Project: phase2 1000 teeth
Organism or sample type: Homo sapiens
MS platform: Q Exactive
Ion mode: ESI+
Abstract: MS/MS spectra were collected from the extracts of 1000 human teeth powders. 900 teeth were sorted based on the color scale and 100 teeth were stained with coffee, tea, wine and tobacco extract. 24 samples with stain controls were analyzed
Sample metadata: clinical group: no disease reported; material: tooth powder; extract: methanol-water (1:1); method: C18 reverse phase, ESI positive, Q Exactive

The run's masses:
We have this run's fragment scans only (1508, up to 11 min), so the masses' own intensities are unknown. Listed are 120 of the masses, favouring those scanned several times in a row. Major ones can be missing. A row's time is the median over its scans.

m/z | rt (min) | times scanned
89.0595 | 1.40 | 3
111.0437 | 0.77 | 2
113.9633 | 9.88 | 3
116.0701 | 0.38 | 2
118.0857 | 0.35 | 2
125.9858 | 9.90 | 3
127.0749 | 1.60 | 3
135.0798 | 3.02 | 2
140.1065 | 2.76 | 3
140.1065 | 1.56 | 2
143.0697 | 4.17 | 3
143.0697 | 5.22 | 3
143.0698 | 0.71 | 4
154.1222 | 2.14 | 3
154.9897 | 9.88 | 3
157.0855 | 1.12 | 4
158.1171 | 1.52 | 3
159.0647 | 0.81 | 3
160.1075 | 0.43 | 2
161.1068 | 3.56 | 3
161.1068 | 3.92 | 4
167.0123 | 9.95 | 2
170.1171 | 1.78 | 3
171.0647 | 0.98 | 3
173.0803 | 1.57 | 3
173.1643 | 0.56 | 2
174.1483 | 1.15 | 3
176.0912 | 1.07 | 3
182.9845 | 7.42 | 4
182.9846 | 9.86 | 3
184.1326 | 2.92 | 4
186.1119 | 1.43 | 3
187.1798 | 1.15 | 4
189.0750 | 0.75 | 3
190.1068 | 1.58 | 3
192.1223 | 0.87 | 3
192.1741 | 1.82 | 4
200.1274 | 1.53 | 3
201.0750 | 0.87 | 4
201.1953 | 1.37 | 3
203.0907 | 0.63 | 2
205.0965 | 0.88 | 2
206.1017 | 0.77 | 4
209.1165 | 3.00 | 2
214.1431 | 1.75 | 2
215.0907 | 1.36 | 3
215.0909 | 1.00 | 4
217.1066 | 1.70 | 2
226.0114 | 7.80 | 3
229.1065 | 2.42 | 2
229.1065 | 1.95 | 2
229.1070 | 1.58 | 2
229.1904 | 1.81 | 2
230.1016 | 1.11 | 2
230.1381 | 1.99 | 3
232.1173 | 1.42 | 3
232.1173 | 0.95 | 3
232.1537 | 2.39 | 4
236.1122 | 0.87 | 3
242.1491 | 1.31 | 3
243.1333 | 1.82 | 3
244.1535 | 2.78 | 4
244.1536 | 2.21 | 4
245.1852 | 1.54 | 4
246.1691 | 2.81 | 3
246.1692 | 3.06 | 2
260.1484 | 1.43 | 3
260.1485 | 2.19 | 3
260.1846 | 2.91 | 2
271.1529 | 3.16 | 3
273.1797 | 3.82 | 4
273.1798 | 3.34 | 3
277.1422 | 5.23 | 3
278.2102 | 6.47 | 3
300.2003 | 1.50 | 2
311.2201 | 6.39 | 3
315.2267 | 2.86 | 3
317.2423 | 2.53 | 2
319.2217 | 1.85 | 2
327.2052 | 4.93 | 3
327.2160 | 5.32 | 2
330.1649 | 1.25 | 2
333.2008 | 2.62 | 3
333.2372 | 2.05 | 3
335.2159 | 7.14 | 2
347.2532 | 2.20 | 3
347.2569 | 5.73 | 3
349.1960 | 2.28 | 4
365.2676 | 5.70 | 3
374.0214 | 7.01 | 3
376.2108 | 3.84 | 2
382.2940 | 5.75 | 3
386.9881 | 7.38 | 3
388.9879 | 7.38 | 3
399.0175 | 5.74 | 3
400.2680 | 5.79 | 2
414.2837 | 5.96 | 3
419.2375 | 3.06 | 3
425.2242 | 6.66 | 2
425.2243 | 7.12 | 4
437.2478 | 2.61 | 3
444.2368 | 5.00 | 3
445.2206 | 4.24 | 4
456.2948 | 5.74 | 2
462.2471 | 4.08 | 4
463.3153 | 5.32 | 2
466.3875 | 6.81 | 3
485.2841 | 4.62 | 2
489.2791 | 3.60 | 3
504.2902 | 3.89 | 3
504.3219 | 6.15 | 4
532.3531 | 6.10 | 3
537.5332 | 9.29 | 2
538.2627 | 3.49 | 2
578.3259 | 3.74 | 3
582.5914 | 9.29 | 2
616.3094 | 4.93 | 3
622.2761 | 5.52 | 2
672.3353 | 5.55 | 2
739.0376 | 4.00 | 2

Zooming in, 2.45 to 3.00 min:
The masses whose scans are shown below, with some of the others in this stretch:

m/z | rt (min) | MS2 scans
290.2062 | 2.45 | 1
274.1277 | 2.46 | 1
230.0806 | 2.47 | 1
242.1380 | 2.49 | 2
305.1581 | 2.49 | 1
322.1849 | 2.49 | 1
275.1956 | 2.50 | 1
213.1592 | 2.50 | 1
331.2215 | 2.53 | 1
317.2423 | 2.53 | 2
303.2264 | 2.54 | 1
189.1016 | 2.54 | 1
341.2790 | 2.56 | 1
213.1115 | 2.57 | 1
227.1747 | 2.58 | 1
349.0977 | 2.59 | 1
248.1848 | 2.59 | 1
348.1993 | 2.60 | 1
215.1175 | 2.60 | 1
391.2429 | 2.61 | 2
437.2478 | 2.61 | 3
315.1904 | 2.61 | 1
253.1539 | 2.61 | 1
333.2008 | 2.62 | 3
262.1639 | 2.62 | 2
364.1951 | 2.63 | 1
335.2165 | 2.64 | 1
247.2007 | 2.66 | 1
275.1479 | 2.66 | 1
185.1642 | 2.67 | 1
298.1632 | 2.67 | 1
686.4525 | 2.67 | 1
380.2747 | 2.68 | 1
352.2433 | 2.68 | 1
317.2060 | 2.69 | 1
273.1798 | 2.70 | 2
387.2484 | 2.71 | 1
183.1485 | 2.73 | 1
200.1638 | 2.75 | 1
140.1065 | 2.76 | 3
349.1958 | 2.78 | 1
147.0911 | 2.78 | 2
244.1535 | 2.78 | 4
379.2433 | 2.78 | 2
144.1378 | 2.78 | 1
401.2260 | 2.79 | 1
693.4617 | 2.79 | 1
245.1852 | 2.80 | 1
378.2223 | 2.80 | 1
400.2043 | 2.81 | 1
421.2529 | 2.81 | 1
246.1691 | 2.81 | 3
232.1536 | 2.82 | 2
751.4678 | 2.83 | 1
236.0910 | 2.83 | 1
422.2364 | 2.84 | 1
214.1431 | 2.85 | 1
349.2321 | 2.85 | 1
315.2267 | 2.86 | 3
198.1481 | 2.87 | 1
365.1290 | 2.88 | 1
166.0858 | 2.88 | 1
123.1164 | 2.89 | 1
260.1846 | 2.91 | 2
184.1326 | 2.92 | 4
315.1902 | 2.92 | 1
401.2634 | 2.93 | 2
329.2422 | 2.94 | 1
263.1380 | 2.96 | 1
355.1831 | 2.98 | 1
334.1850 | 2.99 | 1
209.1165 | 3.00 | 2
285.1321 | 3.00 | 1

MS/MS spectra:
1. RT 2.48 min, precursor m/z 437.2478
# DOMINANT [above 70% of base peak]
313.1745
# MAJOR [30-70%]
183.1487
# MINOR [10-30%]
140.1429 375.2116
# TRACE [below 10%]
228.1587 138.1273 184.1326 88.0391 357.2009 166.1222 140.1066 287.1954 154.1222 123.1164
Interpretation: Fragments with one fitting formula: 166.1222 C10H16NO+, 154.1222 C9H16NO+, 140.1429 C9H18N+, 140.1066 C8H14NO+, 138.1273 C9H16N+, 88.0391 C3H6NO2+. Formula: undetermined. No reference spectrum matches.

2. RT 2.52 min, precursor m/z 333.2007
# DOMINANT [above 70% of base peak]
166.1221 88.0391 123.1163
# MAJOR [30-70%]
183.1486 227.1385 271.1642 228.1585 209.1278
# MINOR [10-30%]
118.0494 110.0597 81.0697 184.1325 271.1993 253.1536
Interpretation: C15H29N2O6+; most likely C15H28N2O6 as [M+H]+. No structure assigned.
Assigned peaks: 271.1642 C13H23N2O4+ loss of C2H6O2; 253.1536 C13H21N2O3+; 228.1585 C12H22NO3+ loss of C3H7NO3; 227.1385 C11H19N2O3+ loss of C4H10O3; 184.1325 C10H18NO2+ loss of C5H11NO4; 183.1486 C10H19N2O+ loss of C5H10O5; 166.1221 C10H16NO+ loss of C5H13NO5; 123.1163 C9H15+; 118.0494 C4H8NO3+; 110.0597 C6H8NO+; 88.0391 C3H6NO2+; 81.0697 C6H9+

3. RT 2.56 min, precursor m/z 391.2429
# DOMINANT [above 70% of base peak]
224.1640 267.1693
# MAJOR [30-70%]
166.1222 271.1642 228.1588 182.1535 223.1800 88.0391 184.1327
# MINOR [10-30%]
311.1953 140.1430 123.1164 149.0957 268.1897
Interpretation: Fragments with one fitting formula: 166.1222 C10H16NO+, 149.0957 C10H13O+, 140.1430 C9H18N+, 123.1164 C9H15+, 88.0391 C3H6NO2+. Candidate ion formulas, none certain: C18H35N2O7+ 0.37. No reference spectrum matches.

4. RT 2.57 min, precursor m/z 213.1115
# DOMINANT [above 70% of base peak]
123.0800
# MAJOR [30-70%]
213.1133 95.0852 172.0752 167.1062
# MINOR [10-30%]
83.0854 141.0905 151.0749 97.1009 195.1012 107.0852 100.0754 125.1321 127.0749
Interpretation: Losses from the precursor: H2O to 195.1012, CH2O2 to 167.1062. Fragments with one fitting formula: 167.1062 C10H15O2+, 151.0749 C9H11O2+, 141.0905 C8H13O2+, 127.0749 C7H11O2+, 125.1321 C9H17+, 123.0800 C8H11O+, 107.0852 C8H11+, 97.1009 C7H13+, 95.0852 C7H11+, 83.0854 C6H11+. Formula: undetermined. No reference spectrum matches.

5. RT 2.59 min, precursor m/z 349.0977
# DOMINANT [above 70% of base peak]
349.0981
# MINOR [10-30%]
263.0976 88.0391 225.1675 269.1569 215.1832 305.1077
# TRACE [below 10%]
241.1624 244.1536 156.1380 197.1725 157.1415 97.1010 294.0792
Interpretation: Losses from the precursor: CO2 to 305.1077, C3H2O3 to 263.0976. Fragments with one fitting formula: 97.1010 C7H13+, 88.0391 C3H6NO2+. Formula: undetermined. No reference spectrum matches.

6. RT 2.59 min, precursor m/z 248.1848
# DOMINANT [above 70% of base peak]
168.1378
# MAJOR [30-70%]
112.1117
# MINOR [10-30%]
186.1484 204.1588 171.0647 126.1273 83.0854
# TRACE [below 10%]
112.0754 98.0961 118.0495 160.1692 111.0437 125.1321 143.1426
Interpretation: Composition C12H26NO4+; not identified further.
Assigned peaks: 204.1588 C10H22NO3+ loss of C2H4O; 186.1484 C10H20NO2+ loss of C2H6O2; 168.1378 C10H18NO+; 160.1692 C9H22NO+ loss of C3H4O3; 143.1426 C9H19O+ loss of C3H7NO3; 126.1273 C8H16N+ loss of C4H10O4; 125.1321 C9H17+ loss of C3H9NO4; 118.0495 C4H8NO3+ loss of C8H18O; 112.1117 C7H14N+ loss of C5H12O4; 112.0754 C6H10NO+; 111.0437 C6H7O2+; 98.0961 C6H12N+ loss of C6H14O4; 83.0854 C6H11+ loss of C6H15NO4

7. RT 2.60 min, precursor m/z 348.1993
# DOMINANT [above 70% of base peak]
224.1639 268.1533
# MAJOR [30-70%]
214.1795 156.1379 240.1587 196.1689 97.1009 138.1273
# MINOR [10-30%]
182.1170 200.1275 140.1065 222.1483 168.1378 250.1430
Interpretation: Tentative composition C16H30NO7+. This scan alone may not settle the call.
Assigned peaks: 268.1533 C14H22NO4+; 250.1430 C14H20NO3+; 240.1587 C13H22NO3+ loss of C3H8O4; 224.1639 C13H22NO2+ loss of C3H8O5; 222.1483 C13H20NO2+; 214.1795 C12H24NO2+ loss of C4H6O5; 200.1275 C10H18NO3+ loss of C6H12O4; 196.1689 C12H22NO+ loss of C4H8O6; 182.1170 C10H16NO2+ loss of C6H14O5; 168.1378 C10H18NO+ loss of C6H12O6; 156.1379 C9H18NO+ loss of C7H12O6; 97.1009 C7H13+

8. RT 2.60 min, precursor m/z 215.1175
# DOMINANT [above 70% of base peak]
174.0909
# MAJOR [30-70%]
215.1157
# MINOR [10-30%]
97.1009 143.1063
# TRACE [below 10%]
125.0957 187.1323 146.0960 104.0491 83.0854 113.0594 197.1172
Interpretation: Tentative composition C13H15N2O+.
Assigned peaks: 215.1157 precursor; 174.0909 C11H12NO+ loss of C2H3N

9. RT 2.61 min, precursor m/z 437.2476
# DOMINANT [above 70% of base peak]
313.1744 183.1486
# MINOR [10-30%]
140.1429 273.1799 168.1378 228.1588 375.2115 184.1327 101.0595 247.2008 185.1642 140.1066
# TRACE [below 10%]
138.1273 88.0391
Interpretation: Fragments with one fitting formula: 168.1378 C10H18NO+, 140.1429 C9H18N+, 140.1066 C8H14NO+, 138.1273 C9H16N+, 101.0595 C5H9O2+, 88.0391 C3H6NO2+. Formula: undetermined. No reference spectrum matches.

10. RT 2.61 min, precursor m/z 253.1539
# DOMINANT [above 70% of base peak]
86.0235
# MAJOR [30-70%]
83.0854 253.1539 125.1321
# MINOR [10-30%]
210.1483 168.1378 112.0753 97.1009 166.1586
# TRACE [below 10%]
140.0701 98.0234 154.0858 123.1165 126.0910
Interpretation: Losses from the precursor: HNCO to 210.1483. Candidate ion formulas, none certain: C13H21N2O3+ 0.76. If right, neutral C13H20N2O3, [M+H]+. Assuming C13H21N2O3+: assigned ions: 210.1483 C12H20NO2+, 168.1378 C10H18NO+, 166.1586 C11H20N+, 154.0858 C8H12NO2+, 140.0701 C7H10NO2+, 126.0910 C7H12NO+, 125.1321 C9H17+, 123.1165 C9H15+, 112.0753 C6H10NO+, 98.0234 C4H4NO2+, 97.1009 C7H13+, 86.0235 C3H4NO2+, 83.0854 C6H11+. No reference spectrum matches.

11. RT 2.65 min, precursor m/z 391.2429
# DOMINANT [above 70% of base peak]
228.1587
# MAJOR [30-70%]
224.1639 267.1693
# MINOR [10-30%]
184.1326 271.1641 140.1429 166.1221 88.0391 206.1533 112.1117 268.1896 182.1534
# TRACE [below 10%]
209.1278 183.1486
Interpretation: Candidate ion formulas, none certain: C18H35N2O7+ 0.86. If right, neutral C18H34N2O7, [M+H]+. Assuming C18H35N2O7+: assigned ions: 271.1641 C13H23N2O4+, 268.1896 C15H26NO3+, 228.1587 C12H22NO3+, 224.1639 C13H22NO2+, 209.1278 C11H17N2O2+, 206.1533 C13H20NO+, 184.1326 C10H18NO2+, 183.1486 C10H19N2O+, 182.1534 C11H20NO+, 166.1221 C10H16NO+, 140.1429 C9H18N+, 112.1117 C7H14N+, 88.0391 C3H6NO2+. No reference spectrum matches.

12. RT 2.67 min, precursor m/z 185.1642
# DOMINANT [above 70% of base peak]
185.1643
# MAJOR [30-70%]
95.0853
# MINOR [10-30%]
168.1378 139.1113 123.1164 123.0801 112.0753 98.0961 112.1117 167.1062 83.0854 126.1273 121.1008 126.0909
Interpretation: Tentative composition C10H21N2O+.
Assigned peaks: 185.1643 precursor; 168.1378 C10H18NO+ loss of NH3; 139.1113 C9H15O+ loss of CH6N2; 126.1273 C8H16N+ loss of C2H5NO; 126.0909 C7H12NO+ loss of C3H9N; 123.1164 C9H15+ loss of CH6N2O; 121.1008 C9H13+; 112.1117 C7H14N+ loss of C3H7NO; 112.0753 C6H10NO+ loss of C4H11N; 98.0961 C6H12N+ loss of C4H9NO; 95.0853 C7H11+ loss of C3H10N2O; 83.0854 C6H11+ loss of C4H10N2O

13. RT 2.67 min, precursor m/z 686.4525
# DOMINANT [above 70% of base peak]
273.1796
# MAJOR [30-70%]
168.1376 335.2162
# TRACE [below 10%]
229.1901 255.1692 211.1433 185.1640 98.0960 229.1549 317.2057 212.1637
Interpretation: C30H64N5O12+; most likely C15H30N2O6 as [2M+NH4]+. No structure assigned. Likely class: Carboxylic acids and derivatives. Another ion of the same compound would help confirm this.
Assigned peaks: 335.2162 C15H31N2O6+; 273.1796 C13H25N2O4+; 255.1692 C13H23N2O3+; 229.1901 C12H25N2O2+; 211.1433 C11H19N2O2+; 185.1640 C10H21N2O+; 168.1376 C10H18NO+; 98.0960 C6H12N+

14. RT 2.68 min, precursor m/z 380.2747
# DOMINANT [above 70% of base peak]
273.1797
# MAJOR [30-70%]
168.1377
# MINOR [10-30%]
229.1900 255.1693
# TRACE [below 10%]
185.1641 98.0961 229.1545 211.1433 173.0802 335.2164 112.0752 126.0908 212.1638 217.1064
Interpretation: Fragments with one fitting formula: 173.0802 C8H13O4+, 168.1377 C10H18NO+, 98.0961 C6H12N+. Formula: undetermined. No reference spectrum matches.

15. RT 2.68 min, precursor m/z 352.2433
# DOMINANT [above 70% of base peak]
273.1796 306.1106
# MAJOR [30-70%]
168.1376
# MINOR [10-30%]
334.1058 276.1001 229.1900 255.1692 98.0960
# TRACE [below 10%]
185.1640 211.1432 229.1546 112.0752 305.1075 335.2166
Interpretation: Comes out with scan 13, and the two masses fit one molecule, C15H30N2O6, as [2M+NH4]+ there and [M+NH4]+ here. That would make the ion C15H34N3O6+.
Assigned peaks: 335.2166 C15H31N2O6+ loss of NH3; 273.1796 C13H25N2O4+; 255.1692 C13H23N2O3+; 229.1900 C12H25N2O2+ loss of C3H9NO4; 185.1640 C10H21N2O+ loss of C5H13NO5; 168.1376 C10H18NO+; 112.0752 C6H10NO+; 98.0960 C6H12N+

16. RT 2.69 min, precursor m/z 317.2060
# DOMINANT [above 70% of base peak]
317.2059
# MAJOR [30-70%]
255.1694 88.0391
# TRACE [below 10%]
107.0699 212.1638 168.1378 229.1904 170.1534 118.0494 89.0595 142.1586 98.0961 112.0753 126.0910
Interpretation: Ion C15H29N2O5+; neutral C15H28N2O5, RDBE 3; structure open.
Assigned peaks: 317.2059 precursor; 255.1694 C13H23N2O3+ loss of C2H6O2; 229.1904 C12H25N2O2+ loss of C3H4O3; 212.1638 C12H22NO2+ loss of C3H7NO3; 170.1534 C10H20NO+ loss of C5H9NO4; 168.1378 C10H18NO+ loss of C5H11NO4; 142.1586 C9H20N+ loss of C6H9NO5; 118.0494 C4H8NO3+ loss of C11H21NO2; 107.0699 C4H11O3+; 98.0961 C6H12N+; 89.0595 C4H9O2+; 88.0391 C3H6NO2+

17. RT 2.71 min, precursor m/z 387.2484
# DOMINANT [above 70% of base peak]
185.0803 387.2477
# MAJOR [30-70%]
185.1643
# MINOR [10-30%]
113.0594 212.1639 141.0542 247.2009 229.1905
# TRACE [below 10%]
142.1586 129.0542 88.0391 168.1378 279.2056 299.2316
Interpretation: C19H35N2O6+; most likely C19H34N2O6 as [M+H]+. No structure assigned.
Assigned peaks: 387.2477 precursor; 279.2056 C16H27N2O2+ loss of C3H8O4; 247.2009 C12H27N2O3+ loss of C7H8O3; 229.1905 C12H25N2O2+ loss of C7H10O4; 212.1639 C12H22NO2+ loss of C7H13NO4; 185.1643 C10H21N2O+; 185.0803 C9H13O4+; 168.1378 C10H18NO+; 142.1586 C9H20N+; 141.0542 C7H9O3+; 129.0542 C6H9O3+; 113.0594 C6H9O2+; 88.0391 C3H6NO2+

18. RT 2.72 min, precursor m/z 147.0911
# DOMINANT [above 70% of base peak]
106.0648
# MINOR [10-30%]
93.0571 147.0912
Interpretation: Composition C9H11N2+; not identified further.
Assigned peaks: 147.0912 precursor; 106.0648 C7H8N+ loss of C2H3N; 93.0571 C6H7N+•

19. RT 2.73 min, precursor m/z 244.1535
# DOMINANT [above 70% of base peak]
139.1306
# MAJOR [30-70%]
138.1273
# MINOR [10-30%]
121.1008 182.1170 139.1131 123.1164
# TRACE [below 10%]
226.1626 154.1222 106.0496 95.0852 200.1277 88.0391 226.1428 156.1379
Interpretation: Composition C12H22NO4+; not identified further.

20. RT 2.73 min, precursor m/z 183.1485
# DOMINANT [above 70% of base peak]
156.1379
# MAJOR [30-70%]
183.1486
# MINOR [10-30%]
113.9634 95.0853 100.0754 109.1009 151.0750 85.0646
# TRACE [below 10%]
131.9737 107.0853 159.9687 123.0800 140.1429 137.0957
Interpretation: C10H19N2O+; most likely C10H18N2O as [M+H]+. No structure assigned.
Assigned peaks: 183.1486 precursor; 156.1379 C9H18NO+ loss of HCN; 140.1429 C9H18N+ loss of HNCO; 137.0957 C9H13O+ loss of CH6N2; 123.0800 C8H11O+ loss of C2H8N2; 109.1009 C8H13+ loss of C2H6N2O; 107.0853 C8H11+ loss of C2H8N2O; 100.0754 C5H10NO+ loss of C5H9N; 95.0853 C7H11+ loss of C3H8N2O; 85.0646 C5H9O+ loss of C5H10N2

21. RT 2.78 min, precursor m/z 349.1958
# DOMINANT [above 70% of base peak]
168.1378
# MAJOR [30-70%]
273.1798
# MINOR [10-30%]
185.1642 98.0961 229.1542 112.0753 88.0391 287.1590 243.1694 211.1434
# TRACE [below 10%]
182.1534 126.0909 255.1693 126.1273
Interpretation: Formula C15H28N2O7 ([M+H]+), rings plus double bonds: 3. No structure assigned.
Assigned peaks: 287.1590 C13H23N2O5+ loss of C2H6O2; 273.1798 C13H25N2O4+ loss of C2H4O3; 255.1693 C13H23N2O3+ loss of C2H6O4; 243.1694 C12H23N2O3+ loss of C3H6O4; 229.1542 C11H21N2O3+ loss of C4H8O4; 211.1434 C11H19N2O2+ loss of C4H10O5; 185.1642 C10H21N2O+ loss of C5H8O6; 182.1534 C11H20NO+ loss of C4H9NO6; 168.1378 C10H18NO+ loss of C5H11NO6; 126.1273 C8H16N+; 126.0909 C7H12NO+; 112.0753 C6H10NO+; 98.0961 C6H12N+; 88.0391 C3H6NO2+

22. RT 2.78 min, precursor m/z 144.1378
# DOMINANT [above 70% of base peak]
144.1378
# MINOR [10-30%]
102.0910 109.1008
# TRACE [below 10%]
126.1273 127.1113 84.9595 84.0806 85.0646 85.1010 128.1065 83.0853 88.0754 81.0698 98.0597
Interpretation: C8H18NO+; most likely C8H17NO as [M+H]+. No structure assigned.
Structure candidates for C8H17NO [M+H]+, most likely first: 6-methylheptanamide, CC(C)CCCCC(N)=O (0.15); Octanamide, CCCCCCCC(N)=O (0.04); other (0.81)
Assigned peaks: 144.1378 precursor; 128.1065 C7H14NO+ loss of CH4; 127.1113 C8H15O+ loss of NH3; 126.1273 C8H16N+ loss of H2O; 109.1008 C8H13+ loss of H2O + NH3; 102.0910 C5H12NO+ loss of C3H6; 85.1010 C6H13+ loss of C2H5NO; 85.0646 C5H9O+ loss of C3H9N; 84.0806 C5H10N+ loss of C3H8O; 83.0853 C6H11+ loss of C2H7NO

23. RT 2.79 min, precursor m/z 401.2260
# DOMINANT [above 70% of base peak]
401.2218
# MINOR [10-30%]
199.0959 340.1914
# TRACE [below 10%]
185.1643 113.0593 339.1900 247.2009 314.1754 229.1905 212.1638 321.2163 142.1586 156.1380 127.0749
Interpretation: Fragments with one fitting formula: 156.1380 C9H18NO+, 142.1586 C9H20N+, 127.0749 C7H11O2+, 113.0593 C6H9O2+. Formula: undetermined. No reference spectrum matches.

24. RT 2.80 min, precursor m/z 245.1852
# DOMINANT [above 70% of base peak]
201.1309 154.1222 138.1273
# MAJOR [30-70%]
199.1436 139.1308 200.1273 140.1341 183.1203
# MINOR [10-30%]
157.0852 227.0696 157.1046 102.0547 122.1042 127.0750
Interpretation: Losses from the precursor: C2H7N to 200.1273, C2H6O to 199.1436, C3H9NO2 to 154.1222. Fragments with one fitting formula: 157.0852 C8H13O3+, 154.1222 C9H16NO+, 138.1273 C9H16N+, 127.0750 C7H11O2+, 102.0547 C4H8NO2+. Formula: undetermined. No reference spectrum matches.

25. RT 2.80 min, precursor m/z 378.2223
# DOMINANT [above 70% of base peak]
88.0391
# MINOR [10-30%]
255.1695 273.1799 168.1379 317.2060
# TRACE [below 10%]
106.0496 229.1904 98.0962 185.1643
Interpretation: C16H32N3O7+; most likely C16H31N3O7 as [M+H]+. No structure assigned. Likely class: Carboxylic acids and derivatives.
Assigned peaks: 317.2060 C15H29N2O5+ loss of CH3NO2; 273.1799 C13H25N2O4+ loss of C3H7NO3; 255.1695 C13H23N2O3+ loss of C3H9NO4; 168.1379 C10H18NO+; 106.0496 C3H8NO3+; 88.0391 C3H6NO2+

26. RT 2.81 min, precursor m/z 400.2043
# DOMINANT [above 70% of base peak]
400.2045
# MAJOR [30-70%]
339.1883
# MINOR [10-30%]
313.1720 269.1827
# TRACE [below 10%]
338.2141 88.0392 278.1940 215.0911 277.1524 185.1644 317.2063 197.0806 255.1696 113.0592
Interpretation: Appears at about the same time as scan 25, and together they fit one molecule, C16H31N3O7, as [M+H]+ there and [M+Na]+ here. So this ion is probably C16H31N3NaO7+.
Assigned peaks: 400.2045 precursor; 339.1883 C15H28N2NaO5+ loss of CH3NO2; 313.1720 C13H26N2NaO5+ loss of C3H5NO2; 277.1524 C13H22N2NaO3+ loss of C3H9NO4; 269.1827 C12H26N2NaO3+ loss of C4H5NO4; 215.0911 C10H15O5+ loss of C6H16N3NaO2; 185.1644 C10H21N2O+; 88.0392 C3H6NO2+

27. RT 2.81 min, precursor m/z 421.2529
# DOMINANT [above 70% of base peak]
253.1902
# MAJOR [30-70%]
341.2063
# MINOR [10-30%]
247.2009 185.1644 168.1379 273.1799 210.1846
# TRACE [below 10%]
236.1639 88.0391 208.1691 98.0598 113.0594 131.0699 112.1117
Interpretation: Candidate ion formulas, none certain: C19H37N2O8+ 0.65. Assuming C19H37N2O8+: fragments: 341.2063 C17H29N2O5+, 273.1799 C13H25N2O4+, 253.1902 C14H25N2O2+, 247.2009 C12H27N2O3+, 210.1846 C13H24NO+, 208.1691 C13H22NO+, 185.1644 C10H21N2O+, 168.1379 C10H18NO+, 131.0699 C6H11O3+, 113.0594 C6H9O2+, 112.1117 C7H14N+, 98.0598 C5H8NO+, 88.0391 C3H6NO2+. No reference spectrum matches.

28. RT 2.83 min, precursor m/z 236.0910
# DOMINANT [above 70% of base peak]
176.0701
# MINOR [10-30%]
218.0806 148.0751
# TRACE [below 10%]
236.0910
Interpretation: C12H14NO4+; most likely C12H13NO4 as [M+H]+. No structure assigned.
Structure candidates for C12H13NO4 [M+H]+, most likely first: 3-(2-methyl-3-oxo-1,4-benzoxazin-4-yl)propanoic acid, CC1Oc2ccccc2N(CCC(=O)O)C1=O (0.15); other (0.85)
Assigned peaks: 236.0910 precursor; 218.0806 C12H12NO3+ loss of H2O; 176.0701 C10H10NO2+ loss of C2H4O2; 148.0751 C9H10NO+ loss of C3H4O3

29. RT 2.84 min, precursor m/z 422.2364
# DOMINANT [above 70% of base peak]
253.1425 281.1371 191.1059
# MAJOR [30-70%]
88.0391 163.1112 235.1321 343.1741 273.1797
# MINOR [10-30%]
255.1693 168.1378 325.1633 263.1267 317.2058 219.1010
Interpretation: Composition C19H36NO9+; not identified further.

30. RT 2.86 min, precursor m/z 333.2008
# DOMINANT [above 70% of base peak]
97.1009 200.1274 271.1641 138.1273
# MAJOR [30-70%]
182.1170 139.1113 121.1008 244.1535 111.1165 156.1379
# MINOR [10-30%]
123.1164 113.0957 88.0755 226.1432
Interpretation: Tentative composition C15H29N2O6+.
Assigned peaks: 271.1641 C13H23N2O4+ loss of C2H6O2; 244.1535 C12H22NO4+ loss of C3H7NO2; 226.1432 C12H20NO3+ loss of C3H9NO3; 200.1274 C10H18NO3+ loss of C5H11NO3; 182.1170 C10H16NO2+ loss of C5H13NO4; 156.1379 C9H18NO+ loss of C6H11NO5; 139.1113 C9H15O+ loss of C6H14N2O5; 138.1273 C9H16N+ loss of C6H13NO6; 123.1164 C9H15+; 121.1008 C9H13+; 113.0957 C7H13O+; 111.1165 C8H15+; 97.1009 C7H13+; 88.0755 C4H10NO+

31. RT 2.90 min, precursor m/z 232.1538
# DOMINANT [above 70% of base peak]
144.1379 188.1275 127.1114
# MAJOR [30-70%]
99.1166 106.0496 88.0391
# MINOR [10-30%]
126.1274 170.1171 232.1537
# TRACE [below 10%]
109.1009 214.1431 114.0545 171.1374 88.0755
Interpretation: Composition C11H22NO4+; not identified further. Likely class: Carboxylic acids and derivatives.
Assigned peaks: 232.1537 precursor; 188.1275 C9H18NO3+ loss of C2H4O; 170.1171 C9H16NO2+ loss of C2H6O2; 144.1379 C8H18NO+ loss of C3H4O3; 127.1114 C8H15O+ loss of C3H7NO3; 126.1274 C8H16N+ loss of C3H6O4; 109.1009 C8H13+ loss of C3H9NO4; 106.0496 C3H8NO3+ loss of C8H14O; 99.1166 C7H15+ loss of C4H7NO4; 88.0391 C3H6NO2+ loss of C8H16O2

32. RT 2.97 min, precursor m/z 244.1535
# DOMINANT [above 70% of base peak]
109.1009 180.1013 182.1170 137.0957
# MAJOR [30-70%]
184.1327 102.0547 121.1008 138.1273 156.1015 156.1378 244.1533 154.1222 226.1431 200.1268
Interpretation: Composition C12H22NO4+; not identified further.
Assigned peaks: 244.1533 precursor; 226.1431 C12H20NO3+ loss of H2O; 200.1268 C10H18NO3+ loss of C2H4O; 184.1327 C10H18NO2+ loss of C2H4O2; 182.1170 C10H16NO2+ loss of C2H6O2; 180.1013 C10H14NO2+; 156.1378 C9H18NO+ loss of C3H4O3; 156.1015 C8H14NO2+ loss of C4H8O2; 154.1222 C9H16NO+ loss of C3H6O3; 138.1273 C9H16N+ loss of C3H6O4; 137.0957 C9H13O+ loss of C3H9NO3; 121.1008 C9H13+ loss of C3H9NO4; 109.1009 C8H13+ loss of C4H9NO4; 102.0547 C4H8NO2+ loss of C8H14O2

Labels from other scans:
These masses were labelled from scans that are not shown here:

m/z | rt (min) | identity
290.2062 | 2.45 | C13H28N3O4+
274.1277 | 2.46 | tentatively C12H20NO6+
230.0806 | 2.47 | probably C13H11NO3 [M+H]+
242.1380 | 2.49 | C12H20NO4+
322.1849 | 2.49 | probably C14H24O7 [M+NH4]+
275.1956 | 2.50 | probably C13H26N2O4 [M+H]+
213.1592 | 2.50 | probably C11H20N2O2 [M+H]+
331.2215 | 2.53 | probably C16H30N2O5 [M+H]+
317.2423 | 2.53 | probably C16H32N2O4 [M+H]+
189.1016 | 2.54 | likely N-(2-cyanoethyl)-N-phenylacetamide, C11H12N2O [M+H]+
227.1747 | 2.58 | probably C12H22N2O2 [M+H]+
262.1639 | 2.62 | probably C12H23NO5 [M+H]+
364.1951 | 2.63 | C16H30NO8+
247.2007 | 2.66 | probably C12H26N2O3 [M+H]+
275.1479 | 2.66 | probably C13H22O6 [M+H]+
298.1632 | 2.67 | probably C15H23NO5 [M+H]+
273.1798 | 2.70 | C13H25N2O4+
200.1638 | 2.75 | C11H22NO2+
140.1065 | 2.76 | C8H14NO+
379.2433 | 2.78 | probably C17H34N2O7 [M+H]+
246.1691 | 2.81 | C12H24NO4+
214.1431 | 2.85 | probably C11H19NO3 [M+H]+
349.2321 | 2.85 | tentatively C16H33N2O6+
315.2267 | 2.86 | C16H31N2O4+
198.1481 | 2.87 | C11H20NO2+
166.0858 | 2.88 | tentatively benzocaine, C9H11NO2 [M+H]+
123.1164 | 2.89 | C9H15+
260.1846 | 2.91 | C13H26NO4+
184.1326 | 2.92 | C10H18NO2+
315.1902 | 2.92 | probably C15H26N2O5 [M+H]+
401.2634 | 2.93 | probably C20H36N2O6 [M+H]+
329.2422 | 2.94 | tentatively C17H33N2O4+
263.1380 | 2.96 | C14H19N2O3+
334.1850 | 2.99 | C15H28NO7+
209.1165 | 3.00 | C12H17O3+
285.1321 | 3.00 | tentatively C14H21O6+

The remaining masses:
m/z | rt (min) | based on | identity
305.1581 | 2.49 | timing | probably [M+H]+ of the molecule that gives 322.1849 (C14H24O7)
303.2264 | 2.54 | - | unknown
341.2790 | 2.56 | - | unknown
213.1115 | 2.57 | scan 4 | unknown
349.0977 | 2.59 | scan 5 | unknown
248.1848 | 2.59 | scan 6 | C12H26NO4+
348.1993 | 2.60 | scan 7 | tentatively C16H30NO7+
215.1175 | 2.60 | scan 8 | tentatively C13H15N2O+
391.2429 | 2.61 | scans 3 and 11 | unknown
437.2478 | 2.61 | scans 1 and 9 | unknown
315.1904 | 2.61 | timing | probably [M+H-H2O]+ of the molecule that gives 333.2008 (C15H28N2O6)
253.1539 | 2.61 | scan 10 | unknown
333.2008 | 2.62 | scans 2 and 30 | probably C15H28N2O6 [M+H]+
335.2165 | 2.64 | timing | probably [M+H]+ of the molecule that gives 686.4525 (C15H30N2O6)
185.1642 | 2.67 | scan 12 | tentatively C10H21N2O+
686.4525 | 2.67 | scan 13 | probably C15H30N2O6 [2M+NH4]+
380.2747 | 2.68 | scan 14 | unknown
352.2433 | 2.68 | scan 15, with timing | probably [M+NH4]+ of the molecule that gives 686.4525 (C15H30N2O6)
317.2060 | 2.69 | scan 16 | C15H29N2O5+
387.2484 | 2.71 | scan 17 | probably C19H34N2O6 [M+H]+
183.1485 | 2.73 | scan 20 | probably C10H18N2O [M+H]+
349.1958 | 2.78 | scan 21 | probably C15H28N2O7 [M+H]+
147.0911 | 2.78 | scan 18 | C9H11N2+
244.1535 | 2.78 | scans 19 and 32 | probably C12H22NO4+
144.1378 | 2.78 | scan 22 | probably C8H17NO [M+H]+
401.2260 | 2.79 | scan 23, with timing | probably [M+Na]+ of the molecule that gives 379.2433 (C17H34N2O7)
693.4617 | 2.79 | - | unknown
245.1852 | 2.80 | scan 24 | unknown
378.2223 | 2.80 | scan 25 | probably C16H31N3O7 [M+H]+
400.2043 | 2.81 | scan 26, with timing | probably [M+Na]+ of the molecule that gives 378.2223 (C16H31N3O7)
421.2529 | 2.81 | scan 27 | unknown
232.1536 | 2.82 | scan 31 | C11H22NO4+
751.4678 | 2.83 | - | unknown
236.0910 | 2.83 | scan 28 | probably C12H13NO4 [M+H]+
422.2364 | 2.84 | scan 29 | probably C19H36NO9+
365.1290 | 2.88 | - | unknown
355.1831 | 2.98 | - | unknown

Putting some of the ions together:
- At 2.49 min, 2 masses probably come from one molecule, C14H24O7: 322.1849 [M+NH4]+ and 305.1581 [M+H]+.
- At 2.62 min, 2 masses probably come from one molecule, C15H28N2O6: 333.2008 [M+H]+ and 315.1904 [M+H-H2O]+.
- At 2.67 min, 3 masses probably come from one molecule, C15H30N2O6: 686.4525 [2M+NH4]+, 335.2165 [M+H]+ and 352.2433 [M+NH4]+.
- At 2.78 min, 2 masses probably come from one molecule, C17H34N2O7: 379.2433 [M+H]+ and 401.2260 [M+Na]+.
- At 2.80 min, 2 masses probably come from one molecule, C16H31N3O7: 378.2223 [M+H]+ and 400.2043 [M+Na]+.